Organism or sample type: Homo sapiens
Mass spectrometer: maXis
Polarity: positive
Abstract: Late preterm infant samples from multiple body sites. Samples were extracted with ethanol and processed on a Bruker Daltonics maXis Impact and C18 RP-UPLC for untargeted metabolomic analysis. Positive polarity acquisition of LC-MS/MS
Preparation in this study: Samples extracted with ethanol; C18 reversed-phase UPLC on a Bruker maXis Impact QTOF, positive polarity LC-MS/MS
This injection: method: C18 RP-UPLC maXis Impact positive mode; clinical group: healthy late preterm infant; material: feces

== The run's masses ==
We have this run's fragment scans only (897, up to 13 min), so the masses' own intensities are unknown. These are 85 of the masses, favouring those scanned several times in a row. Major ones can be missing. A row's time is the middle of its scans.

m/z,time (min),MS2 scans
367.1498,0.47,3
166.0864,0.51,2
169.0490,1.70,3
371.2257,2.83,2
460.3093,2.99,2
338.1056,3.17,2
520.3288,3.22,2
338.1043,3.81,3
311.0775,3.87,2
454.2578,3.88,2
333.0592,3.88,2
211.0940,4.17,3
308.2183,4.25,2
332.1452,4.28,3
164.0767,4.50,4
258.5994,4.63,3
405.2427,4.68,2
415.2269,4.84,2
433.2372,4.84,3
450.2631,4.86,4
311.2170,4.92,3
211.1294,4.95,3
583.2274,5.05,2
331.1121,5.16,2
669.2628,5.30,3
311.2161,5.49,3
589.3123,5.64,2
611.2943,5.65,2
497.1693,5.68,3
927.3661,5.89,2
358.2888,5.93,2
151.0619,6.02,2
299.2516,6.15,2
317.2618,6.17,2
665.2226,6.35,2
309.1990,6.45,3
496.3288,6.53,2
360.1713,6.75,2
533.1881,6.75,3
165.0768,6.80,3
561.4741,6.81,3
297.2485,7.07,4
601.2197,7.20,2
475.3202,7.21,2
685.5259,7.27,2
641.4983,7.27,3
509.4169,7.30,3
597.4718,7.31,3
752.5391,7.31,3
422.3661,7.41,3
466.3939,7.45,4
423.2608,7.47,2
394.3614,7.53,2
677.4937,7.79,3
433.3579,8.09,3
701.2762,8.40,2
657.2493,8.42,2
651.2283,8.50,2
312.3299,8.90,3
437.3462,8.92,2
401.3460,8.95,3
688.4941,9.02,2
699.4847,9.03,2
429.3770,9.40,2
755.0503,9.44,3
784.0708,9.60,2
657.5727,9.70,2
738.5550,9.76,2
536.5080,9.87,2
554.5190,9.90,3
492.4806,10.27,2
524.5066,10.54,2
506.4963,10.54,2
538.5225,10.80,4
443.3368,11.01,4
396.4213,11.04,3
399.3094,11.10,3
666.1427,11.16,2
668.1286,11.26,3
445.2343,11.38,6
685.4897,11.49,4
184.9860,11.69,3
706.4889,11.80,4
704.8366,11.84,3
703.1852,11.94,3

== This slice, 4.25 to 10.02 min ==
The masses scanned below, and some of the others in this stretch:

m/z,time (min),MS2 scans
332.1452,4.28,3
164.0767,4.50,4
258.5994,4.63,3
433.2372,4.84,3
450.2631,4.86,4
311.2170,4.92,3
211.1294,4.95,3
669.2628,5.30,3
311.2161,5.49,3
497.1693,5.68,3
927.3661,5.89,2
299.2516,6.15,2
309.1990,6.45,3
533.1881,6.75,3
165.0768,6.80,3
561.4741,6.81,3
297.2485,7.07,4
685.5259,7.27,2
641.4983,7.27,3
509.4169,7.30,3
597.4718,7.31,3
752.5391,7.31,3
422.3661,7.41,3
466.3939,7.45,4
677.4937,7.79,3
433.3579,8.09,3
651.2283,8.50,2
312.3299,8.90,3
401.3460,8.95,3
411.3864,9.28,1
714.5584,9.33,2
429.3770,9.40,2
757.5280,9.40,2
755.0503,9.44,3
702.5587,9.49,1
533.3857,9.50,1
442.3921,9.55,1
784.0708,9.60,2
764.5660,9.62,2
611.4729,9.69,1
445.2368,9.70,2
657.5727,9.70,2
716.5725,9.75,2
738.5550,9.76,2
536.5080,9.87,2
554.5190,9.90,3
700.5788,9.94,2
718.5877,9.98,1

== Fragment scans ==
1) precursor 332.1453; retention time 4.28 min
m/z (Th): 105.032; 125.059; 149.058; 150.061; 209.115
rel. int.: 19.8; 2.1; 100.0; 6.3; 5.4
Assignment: Diethylene glycol dibenzoate, O=C(OCCOCCOC(=O)c1ccccc1)c1ccccc1; C18H18O5, [M+NH4]+. No standard was run. Confidence 0.97. Class: Benzene and substituted derivatives.
Candidates for C18H18O5 [M+NH4]+, with the chance of each:
- Diethylene glycol dibenzoate, O=C(OCCOCCOC(=O)c1ccccc1)c1ccccc1 (0.97)
- other (0.03)
Peak assignments:
- 209.115 = C12H17O3+
- 149.058 = C9H9O2+ (piece *CCOC(=O)c1ccccc1)
- 105.032 = C7H5O+ benzoyl

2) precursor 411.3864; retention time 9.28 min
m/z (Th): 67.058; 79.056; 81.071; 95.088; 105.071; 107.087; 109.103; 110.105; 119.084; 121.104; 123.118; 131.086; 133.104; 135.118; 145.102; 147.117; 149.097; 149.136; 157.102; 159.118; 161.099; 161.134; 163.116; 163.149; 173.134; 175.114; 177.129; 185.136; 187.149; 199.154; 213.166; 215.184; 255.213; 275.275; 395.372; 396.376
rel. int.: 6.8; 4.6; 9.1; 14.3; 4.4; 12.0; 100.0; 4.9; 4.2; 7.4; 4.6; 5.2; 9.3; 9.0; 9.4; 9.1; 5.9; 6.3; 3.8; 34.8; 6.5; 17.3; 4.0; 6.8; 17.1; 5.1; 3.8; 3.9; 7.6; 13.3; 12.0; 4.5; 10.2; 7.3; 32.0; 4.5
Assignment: C26H51O3+; most likely C26H50O3 as [M+H]+. No structure assigned. This scan alone may not settle the call. Confidence 0.83.
Peak assignments:
- 187.149 = C14H19+
- 173.134 = C13H17+
- 163.149 = C12H19+
- 161.134 = C12H17+
- 159.118 = C12H15+
- 149.097 = C10H13O+
- 147.117 = C11H15+
- 145.102 = C11H13+
- 135.118 = C10H15+
- 131.086 = C10H11+
- 123.118 = C9H15+
- 119.084 = C9H11+
- 109.103 = C8H13+
- 107.087 = C8H11+
- 105.071 = C8H9+
- 81.071 = C6H9+
- 79.056 = C6H7+

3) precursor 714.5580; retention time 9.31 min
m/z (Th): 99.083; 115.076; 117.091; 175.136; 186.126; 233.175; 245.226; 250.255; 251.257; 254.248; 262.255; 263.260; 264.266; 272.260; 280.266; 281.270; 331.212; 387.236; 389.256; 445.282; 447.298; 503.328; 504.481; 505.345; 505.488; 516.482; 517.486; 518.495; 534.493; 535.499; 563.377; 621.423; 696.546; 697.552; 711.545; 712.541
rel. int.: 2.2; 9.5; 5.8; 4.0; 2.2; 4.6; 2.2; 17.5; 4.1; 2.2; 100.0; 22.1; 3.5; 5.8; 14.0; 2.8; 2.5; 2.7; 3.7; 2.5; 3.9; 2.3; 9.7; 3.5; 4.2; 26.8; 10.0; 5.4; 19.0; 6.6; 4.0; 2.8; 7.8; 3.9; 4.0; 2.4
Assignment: A weak lead: HexCer 34:2;O3, C40H75NO9, [M+H]+. Confidence 0.51.
Peak assignments:
- 696.546 = C40H74NO8+ (loss of H2O)
- 534.493 = C34H64NO3+
- 518.495 = C34H64NO2+
- 516.482 = C34H62NO2+
- 504.481 = C33H62NO2+
- 280.266 = C18H34NO+
- 272.260 = C16H34NO2+
- 262.255 = C18H32N+
- 250.255 = C17H32N+
- 233.175 = C12H25O4+
- 117.091 = C6H13O2+
- 115.076 = C6H11O2+

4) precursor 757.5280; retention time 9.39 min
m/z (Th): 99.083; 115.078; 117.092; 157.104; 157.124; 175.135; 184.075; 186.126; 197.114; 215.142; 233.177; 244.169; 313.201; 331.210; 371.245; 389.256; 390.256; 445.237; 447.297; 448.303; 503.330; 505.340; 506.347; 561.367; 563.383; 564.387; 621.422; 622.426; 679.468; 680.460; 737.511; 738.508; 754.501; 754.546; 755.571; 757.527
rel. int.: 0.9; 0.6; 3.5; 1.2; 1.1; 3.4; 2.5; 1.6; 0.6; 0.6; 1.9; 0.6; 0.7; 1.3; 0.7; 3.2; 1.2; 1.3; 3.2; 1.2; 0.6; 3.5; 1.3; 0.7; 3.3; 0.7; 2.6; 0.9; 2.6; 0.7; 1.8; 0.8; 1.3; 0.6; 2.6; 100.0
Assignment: Ion formula probably C42H75N2NaO6P+. Another ion of the same compound would help confirm this. Confidence 0.85.
Peak assignments:
- 757.527 = precursor
- 157.124 = C9H17O2+
- 117.092 = C6H13O2+

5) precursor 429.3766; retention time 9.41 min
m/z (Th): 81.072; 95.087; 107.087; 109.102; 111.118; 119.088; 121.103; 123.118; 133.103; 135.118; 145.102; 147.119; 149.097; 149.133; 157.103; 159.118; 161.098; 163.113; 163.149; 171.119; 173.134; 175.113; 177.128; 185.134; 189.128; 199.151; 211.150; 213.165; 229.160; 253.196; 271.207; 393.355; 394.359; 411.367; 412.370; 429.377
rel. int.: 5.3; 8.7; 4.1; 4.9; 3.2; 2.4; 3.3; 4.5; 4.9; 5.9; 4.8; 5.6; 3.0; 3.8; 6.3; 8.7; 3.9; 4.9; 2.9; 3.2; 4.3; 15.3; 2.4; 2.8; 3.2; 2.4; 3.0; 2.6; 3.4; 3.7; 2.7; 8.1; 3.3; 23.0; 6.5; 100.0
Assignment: C29H49O2+; most likely C29H48O2 as [M+H]+. No structure assigned. This scan alone may not settle the call. Confidence 0.71.
Candidates for C29H48O2 [M+H]+, with the chance of each:
- CCC(CCC(C)C1CCC2C3C(=O)C=C4CC(O)CCC4(C)C3CCC12C)C(C)C (0.22)
- CCC(CCC(C)C1CCC2C3C(C=O)=C4CC(O)CCC4(C)C3CCC12C)C(C)C (0.06)
- Stigmastane-3,6-dione, CCC(CCC(C)C1CCC2C3CC(=O)C4CC(=O)CCC4(C)C3CCC12C)C(C)C (0.03)
- other (0.69)
Peak assignments:
- 429.377 = precursor
- 411.367 = C29H47O+ (loss of H2O)
- 393.355 = C29H45+ (loss of 2 H2O)
- 271.207 = C19H27O+
- 229.160 = C16H21O+
- 213.165 = C16H21+
- 211.150 = C16H19+
- 189.128 = C13H17O+
- 185.134 = C14H17+
- 177.128 = C12H17O+
- 175.113 = C12H15O+
- 173.134 = C13H17+
- 171.119 = C13H15+
- 163.149 = C12H19+
- 163.113 = C11H15O+
- 161.098 = C11H13O+
- 159.118 = C12H15+
- 157.103 = C12H13+
- 149.133 = C11H17+
- 149.097 = C10H13O+
- 147.119 = C11H15+
- 145.102 = C11H13+
- 135.118 = C10H15+
- 133.103 = C10H13+
- 123.118 = C9H15+
- 121.103 = C9H13+
- 111.118 = C8H15+
- 109.102 = C8H13+
- 107.087 = C8H11+
- 95.087 = C7H11+

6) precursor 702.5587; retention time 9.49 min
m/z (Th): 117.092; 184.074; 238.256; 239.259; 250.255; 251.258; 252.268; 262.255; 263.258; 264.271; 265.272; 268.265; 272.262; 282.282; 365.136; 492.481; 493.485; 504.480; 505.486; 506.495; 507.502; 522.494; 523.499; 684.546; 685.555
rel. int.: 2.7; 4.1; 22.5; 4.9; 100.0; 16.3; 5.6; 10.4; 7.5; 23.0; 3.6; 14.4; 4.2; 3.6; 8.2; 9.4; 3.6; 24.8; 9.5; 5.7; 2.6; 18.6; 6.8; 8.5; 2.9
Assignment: C39H76NO9+; most likely C39H75NO9 as [M+H]+. No structure assigned. Confidence 0.95.
Peak assignments:
- 684.546 = C39H74NO8+ (loss of H2O)
- 522.494 = C33H64NO3+
- 506.495 = C33H64NO2+
- 504.480 = C33H62NO2+
- 492.481 = C32H62NO2+
- 268.265 = C17H34NO+
- 264.271 = C18H34N+
- 262.255 = C18H32N+
- 252.268 = C17H34N+
- 250.255 = C17H32N+
- 238.256 = C16H32N+

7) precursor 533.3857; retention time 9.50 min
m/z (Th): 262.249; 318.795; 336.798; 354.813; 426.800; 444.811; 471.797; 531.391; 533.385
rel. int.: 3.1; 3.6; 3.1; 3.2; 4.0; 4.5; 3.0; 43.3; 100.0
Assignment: Ion formula probably C30H54NaO6+. Another ion of the same compound would help confirm this.

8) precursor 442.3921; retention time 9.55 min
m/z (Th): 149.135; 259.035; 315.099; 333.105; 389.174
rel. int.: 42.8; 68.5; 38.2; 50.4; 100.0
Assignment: Ion formula probably C26H52NO4+. This scan alone may not settle the call. Much of the strong signal is not assigned to this ion.

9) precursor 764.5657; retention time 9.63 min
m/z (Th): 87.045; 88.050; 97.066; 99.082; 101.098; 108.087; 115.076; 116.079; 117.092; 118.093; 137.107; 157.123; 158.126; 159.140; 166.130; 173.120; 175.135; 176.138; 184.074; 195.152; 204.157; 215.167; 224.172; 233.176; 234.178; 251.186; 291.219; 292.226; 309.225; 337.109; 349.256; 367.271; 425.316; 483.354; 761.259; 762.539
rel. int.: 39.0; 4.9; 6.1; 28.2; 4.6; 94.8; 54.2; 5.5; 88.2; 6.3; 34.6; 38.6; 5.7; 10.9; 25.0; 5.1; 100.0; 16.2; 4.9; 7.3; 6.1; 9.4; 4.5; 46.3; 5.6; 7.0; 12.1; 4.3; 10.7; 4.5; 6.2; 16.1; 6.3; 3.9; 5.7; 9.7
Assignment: Ion formula probably C44H79NO7P+. This scan alone may not settle the call. Confidence 0.51.
Peak assignments:
- 425.316 = C25H46O3P+
- 292.226 = C18H30NO2+
- 233.176 = C12H25O4+
- 204.157 = C10H22NO3+
- 175.135 = C9H19O3+
- 159.140 = C9H19O2+
- 157.123 = C9H17O2+
- 117.092 = C6H13O2+
- 115.076 = C6H11O2+
- 99.082 = C6H11O+
- 97.066 = C6H9O+
- 87.045 = C4H7O2+

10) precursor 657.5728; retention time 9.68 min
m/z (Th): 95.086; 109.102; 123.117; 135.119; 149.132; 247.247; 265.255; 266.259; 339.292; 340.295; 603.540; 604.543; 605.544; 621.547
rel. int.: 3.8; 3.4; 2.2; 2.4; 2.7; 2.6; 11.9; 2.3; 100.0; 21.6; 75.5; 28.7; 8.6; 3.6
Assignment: Ion formula probably C39H77O7+.
Peak assignments:
- 603.540 = C39H71O4+ (loss of 3 H2O)
- 339.292 = C21H39O3+
- 265.255 = C18H33O+

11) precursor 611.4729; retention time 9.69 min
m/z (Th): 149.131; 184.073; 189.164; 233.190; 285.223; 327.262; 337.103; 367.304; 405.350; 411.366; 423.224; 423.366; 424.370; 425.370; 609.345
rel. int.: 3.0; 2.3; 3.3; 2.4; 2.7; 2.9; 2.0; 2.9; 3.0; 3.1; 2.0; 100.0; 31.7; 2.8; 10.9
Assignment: C39H63O5+; most likely C39H62O5 as [M+H]+. No structure assigned. Confidence 0.88. Class: Prenol lipids.
Peak assignments:
- 423.366 = C30H47O+

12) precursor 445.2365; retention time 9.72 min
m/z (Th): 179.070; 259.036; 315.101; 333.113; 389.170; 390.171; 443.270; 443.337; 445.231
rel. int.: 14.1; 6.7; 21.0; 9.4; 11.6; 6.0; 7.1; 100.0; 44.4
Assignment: Ion formula probably C20H39NaO7P+.

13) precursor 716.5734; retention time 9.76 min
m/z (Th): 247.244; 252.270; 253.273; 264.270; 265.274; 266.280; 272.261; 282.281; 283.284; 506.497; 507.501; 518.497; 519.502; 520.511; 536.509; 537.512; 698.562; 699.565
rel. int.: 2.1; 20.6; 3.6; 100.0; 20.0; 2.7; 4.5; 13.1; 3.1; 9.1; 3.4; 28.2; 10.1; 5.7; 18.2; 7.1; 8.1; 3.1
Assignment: C40H78NO9+; most likely C40H77NO9 as [M+H]+. No structure assigned. Confidence 1.00. Class: Sphingolipids.
Peak assignments:
- 698.562 = C40H76NO8+ (loss of H2O)
- 536.509 = C34H66NO3+
- 520.511 = C34H66NO2+
- 518.497 = C34H64NO2+
- 506.497 = C33H64NO2+
- 282.281 = C18H36NO+
- 272.261 = C16H34NO2+
- 264.270 = C18H34N+
- 252.270 = C17H34N+

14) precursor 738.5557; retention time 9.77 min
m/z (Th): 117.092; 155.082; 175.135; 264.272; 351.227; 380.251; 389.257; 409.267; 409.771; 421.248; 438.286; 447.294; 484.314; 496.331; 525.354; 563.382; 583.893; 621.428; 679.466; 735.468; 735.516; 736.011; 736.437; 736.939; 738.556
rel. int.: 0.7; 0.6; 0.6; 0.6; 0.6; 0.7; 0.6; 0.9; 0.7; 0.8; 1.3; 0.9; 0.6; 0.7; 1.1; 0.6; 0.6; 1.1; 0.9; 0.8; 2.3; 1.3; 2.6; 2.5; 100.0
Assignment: Comes out with scan 13, and the two masses fit one molecule, C40H77NO9, as [M+H]+ there and [M+Na]+ here. The ion is then C40H77NNaO9+.

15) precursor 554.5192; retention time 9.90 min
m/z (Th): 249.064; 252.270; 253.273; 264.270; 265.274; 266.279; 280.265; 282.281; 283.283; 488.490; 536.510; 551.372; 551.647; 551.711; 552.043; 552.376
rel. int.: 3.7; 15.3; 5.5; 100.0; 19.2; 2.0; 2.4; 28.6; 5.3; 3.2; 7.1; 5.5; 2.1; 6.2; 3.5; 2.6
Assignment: C34H68NO4+; most likely C34H67NO4 as [M+H]+. No structure assigned. Confidence 0.96.
Peak assignments:
- 536.510 = C34H66NO3+ (loss of H2O)
- 282.281 = C18H36NO+
- 264.270 = C18H34N+
- 252.270 = C17H34N+

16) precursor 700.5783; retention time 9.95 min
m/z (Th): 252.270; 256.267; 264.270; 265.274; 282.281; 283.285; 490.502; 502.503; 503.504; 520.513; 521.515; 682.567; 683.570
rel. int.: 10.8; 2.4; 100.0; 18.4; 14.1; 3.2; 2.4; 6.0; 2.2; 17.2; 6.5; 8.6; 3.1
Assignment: A weak lead: HexCer 34:1;O2, C40H77NO8, [M+H]+. Confidence 0.62.
Peak assignments:
- 682.567 = C40H76NO7+ (loss of H2O)
- 520.513 = C34H66NO2+
- 502.503 = C34H64NO+
- 282.281 = C18H36NO+
- 264.270 = C18H34N+
- 252.270 = C17H34N+

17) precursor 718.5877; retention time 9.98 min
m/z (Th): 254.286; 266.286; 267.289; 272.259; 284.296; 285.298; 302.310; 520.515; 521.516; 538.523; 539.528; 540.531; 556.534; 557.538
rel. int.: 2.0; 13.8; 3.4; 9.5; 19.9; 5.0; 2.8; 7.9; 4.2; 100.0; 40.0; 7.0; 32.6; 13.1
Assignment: A weak lead: HexCer 34:0;O3, C40H79NO9, [M+H]+. Confidence 0.69.
Peak assignments:
- 556.534 = C34H70NO4+
- 538.523 = C34H68NO3+
- 520.515 = C34H66NO2+
- 284.296 = C18H38NO+
- 272.259 = C16H34NO2+
- 266.286 = C18H36N+

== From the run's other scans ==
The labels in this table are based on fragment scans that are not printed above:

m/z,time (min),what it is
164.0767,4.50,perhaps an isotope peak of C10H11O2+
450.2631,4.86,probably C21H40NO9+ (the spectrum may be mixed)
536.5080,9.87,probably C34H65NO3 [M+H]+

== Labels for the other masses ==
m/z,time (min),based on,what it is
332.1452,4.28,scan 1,"Diethylene glycol dibenzoate, C18H18O5 [M+NH4]+, usually a lab contaminant"
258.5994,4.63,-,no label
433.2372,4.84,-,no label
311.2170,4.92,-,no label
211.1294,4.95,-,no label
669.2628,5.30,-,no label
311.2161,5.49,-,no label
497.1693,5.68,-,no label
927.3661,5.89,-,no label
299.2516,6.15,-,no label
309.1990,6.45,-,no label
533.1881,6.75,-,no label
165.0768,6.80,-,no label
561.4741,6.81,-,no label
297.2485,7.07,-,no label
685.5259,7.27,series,"probably an ethoxylated polymer, one of a series with steps of C2H4O"
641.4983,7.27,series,"probably an ethoxylated polymer, one of a series with steps of C2H4O"
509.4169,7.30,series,"probably an ethoxylated polymer, one of a series with steps of C2H4O"
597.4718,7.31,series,"probably an ethoxylated polymer, one of a series with steps of C2H4O"
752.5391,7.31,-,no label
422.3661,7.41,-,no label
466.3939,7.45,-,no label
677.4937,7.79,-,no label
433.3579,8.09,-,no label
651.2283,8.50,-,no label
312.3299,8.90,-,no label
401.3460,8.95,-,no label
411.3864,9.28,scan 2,probably C26H50O3 [M+H]+
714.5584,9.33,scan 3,"tentatively HexCer 34:2;O3, C40H75NO9 [M+H]+"
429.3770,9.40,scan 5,probably C29H48O2 [M+H]+
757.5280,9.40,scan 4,tentatively C42H75N2NaO6P+
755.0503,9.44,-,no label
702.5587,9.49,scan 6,probably C39H75NO9 [M+H]+
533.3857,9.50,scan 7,tentatively C30H54NaO6+
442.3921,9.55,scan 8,tentatively C26H52NO4+ (the spectrum may be mixed)
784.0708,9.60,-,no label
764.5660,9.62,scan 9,tentatively C44H79NO7P+
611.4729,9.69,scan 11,probably C39H62O5 [M+H]+
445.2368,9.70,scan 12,tentatively C20H39NaO7P+
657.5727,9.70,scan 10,tentatively C39H77O7+
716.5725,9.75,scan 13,probably C40H77NO9 [M+H]+
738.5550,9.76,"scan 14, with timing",probably [M+Na]+ of the molecule that gives 716.5725 (C40H77NO9)
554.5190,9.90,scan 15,probably C34H67NO4 [M+H]+
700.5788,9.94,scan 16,"tentatively HexCer 34:1;O2, C40H77NO8 [M+H]+"
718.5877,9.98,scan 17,"tentatively HexCer 34:0;O3, C40H79NO9 [M+H]+"

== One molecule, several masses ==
- At 9.75 min, 2 masses probably come from one molecule, C40H77NO9: 716.5725 [M+H]+ and 738.5550 [M+Na]+.